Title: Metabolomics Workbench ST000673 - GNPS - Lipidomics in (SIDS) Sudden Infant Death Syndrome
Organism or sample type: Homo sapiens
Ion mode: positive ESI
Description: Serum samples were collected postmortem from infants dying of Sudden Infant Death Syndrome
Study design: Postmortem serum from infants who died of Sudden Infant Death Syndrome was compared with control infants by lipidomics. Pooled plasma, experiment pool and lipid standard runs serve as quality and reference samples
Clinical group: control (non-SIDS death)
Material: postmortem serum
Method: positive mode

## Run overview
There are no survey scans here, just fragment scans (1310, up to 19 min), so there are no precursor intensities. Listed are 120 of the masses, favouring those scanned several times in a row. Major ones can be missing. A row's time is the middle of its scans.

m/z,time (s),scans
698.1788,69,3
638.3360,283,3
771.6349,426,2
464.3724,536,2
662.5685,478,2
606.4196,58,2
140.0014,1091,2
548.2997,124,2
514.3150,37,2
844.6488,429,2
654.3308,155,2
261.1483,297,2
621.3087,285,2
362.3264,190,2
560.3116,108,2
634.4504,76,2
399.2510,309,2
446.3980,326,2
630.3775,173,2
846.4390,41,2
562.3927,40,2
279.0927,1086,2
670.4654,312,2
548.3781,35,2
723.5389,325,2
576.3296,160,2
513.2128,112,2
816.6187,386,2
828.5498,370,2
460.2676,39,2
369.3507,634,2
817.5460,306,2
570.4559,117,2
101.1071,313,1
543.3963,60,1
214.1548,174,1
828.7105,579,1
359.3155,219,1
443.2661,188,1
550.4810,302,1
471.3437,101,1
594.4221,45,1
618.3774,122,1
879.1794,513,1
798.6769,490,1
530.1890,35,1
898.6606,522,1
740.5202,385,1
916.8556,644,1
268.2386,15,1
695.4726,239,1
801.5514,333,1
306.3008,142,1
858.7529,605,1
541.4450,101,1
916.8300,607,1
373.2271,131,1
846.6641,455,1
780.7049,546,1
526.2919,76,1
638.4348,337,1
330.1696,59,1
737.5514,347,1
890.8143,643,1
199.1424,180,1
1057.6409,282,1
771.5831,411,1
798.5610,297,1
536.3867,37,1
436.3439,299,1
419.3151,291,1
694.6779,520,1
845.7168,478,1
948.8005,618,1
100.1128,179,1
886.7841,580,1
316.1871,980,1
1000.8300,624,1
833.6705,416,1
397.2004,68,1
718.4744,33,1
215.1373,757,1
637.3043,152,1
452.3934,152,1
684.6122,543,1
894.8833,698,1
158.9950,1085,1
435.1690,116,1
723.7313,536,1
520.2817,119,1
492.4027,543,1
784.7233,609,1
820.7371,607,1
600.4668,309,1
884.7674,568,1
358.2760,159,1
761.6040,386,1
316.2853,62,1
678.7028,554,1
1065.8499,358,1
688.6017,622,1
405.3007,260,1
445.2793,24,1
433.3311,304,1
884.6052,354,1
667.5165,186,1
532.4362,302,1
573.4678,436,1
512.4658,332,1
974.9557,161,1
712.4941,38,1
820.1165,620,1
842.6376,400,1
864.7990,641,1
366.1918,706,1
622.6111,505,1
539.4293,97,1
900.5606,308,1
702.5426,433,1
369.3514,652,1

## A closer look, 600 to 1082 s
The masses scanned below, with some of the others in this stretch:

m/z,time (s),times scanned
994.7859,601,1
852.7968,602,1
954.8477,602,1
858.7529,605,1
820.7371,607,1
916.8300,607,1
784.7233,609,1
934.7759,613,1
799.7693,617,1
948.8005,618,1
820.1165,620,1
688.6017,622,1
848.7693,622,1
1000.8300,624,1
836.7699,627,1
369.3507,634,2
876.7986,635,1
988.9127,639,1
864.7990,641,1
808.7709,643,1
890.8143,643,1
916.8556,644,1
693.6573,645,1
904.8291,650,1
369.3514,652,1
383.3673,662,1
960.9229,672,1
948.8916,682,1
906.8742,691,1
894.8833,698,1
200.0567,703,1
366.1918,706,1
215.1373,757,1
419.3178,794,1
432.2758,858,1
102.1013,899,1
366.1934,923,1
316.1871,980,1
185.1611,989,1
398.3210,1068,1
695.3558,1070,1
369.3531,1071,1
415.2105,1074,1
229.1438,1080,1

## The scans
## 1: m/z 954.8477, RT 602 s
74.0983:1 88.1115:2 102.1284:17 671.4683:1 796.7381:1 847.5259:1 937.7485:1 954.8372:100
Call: Ion formula probably C61H112NO6+.

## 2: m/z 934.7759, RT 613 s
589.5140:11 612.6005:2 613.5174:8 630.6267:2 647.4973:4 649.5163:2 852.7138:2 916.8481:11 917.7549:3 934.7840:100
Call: Neutral losses: NH3 to 917.7549. Fragments: 917.7549 C60H101O6+, 613.5174 C40H69O4+. Ion formula C60H104NO6+; adduct and structure open.

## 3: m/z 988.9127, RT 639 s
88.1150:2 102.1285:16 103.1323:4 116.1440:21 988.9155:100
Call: Ion formula probably C63H120NO6+. What was isolated is the M+2 isotope of that ion.

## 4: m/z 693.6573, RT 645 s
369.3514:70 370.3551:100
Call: Ion formula probably C48H85O2+.

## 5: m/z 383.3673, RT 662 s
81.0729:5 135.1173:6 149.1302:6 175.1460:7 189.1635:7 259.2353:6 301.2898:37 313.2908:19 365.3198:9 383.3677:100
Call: Small ions: 135.1173 C10H15+. Candidate ion formulas, none certain: C28H47+ 0.41.

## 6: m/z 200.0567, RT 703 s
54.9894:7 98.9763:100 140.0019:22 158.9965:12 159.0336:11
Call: Likely calcium adduct ion: CaC7H14NO3+.

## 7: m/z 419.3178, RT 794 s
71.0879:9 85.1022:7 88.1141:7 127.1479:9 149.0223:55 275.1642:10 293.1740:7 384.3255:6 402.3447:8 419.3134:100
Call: Small ions: 127.1479 C9H19+, 85.1022 C6H13+.

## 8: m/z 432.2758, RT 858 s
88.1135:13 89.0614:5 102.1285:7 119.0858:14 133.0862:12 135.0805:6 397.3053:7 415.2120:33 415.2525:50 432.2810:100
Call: Neutral losses: NH3 to 415.2525. Ion formula probably C18H42NO10+. This spectrum alone may not be enough to confirm it.
Candidates for C18H38O10 [M+NH4]+, with the chance of each: Nonaethylene glycol, OCCOCCOCCOCCOCCOCCOCCOCCOCCO, p=0.41; other, p=0.59

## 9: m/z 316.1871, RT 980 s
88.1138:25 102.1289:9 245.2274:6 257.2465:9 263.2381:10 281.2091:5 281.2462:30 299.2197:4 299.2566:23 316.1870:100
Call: Small ions: 102.1289 C6H16N+.

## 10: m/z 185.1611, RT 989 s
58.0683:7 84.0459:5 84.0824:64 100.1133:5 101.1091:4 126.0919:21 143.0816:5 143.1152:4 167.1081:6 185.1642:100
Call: Not annotated.

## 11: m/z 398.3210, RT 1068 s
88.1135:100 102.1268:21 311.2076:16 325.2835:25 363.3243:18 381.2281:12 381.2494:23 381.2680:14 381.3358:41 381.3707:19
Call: Small ions: 102.1268 C6H16N+.

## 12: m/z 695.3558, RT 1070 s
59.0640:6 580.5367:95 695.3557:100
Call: Ion formula probably C35H57N2O8P2+. Another ion of the same compound would help confirm this.

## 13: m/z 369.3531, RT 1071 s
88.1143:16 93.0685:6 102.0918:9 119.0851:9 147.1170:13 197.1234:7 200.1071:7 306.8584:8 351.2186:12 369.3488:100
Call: Small ions: 147.1170 C11H15+, 119.0851 C9H11+, 102.0918 C5H12NO+.

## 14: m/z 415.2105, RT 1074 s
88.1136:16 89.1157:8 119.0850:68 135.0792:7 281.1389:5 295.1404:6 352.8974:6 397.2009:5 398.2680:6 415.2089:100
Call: Fragments: 397.2009 C24H29O5+, 281.1389 C15H21O5+, 119.0850 C9H11+. Ion formula probably C24H31O6+.
Candidates, with the chance of each: Dimethyldibenzylidene sorbitol, Cc1ccc(C2OC3COC(c4ccc(C)c(C)c4)OC3C(C(O)CO)O2)cc1C as [M+H]+, p=0.21; CCc1ccc(C2OC3COC(c4ccc(CC)cc4)OC3C(C(O)CO)O2)cc1 as [M+H]+, p=0.11; Schizandrin, COc1cc2c(c(OC)c1OC)-c1c(cc(OC)c(OC)c1OC)CC(C)(O)C(C)C2 as [M+H-H2O]+, p=0.04; other, p=0.64

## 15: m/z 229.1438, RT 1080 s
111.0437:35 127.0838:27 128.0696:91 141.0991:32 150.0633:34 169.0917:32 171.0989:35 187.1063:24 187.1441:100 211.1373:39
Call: Not annotated.

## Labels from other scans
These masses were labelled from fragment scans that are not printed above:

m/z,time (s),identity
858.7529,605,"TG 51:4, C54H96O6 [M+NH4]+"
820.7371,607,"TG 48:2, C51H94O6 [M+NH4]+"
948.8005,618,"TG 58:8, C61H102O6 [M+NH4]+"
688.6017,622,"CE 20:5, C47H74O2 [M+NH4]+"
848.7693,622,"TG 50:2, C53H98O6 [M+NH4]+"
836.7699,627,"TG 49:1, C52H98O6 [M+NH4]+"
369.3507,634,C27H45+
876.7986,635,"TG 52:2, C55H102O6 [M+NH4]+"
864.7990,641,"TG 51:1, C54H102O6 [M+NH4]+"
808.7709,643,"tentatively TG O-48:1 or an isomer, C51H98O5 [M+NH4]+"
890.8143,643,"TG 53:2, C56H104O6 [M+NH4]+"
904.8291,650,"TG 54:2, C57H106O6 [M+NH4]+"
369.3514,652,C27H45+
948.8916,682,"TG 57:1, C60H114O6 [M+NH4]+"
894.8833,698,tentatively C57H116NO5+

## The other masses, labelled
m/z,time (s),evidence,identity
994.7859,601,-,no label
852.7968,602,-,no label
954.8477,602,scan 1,tentatively C61H112NO6+
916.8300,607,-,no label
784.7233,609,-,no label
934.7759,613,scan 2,probably C60H104NO6+
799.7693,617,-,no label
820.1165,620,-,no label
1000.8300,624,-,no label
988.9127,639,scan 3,perhaps an isotope peak of C63H120NO6+
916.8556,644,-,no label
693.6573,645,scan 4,tentatively C48H85O2+
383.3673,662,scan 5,no label
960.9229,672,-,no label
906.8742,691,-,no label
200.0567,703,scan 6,probably a calcium adduct ion
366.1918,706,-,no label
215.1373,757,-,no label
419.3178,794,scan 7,no label
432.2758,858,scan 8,tentatively C18H42NO10+
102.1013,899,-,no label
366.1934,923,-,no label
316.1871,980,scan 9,no label
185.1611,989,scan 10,no label
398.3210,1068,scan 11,no label
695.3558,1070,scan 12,tentatively C35H57N2O8P2+
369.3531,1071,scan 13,no label
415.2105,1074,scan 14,tentatively C24H31O6+
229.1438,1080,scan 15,no label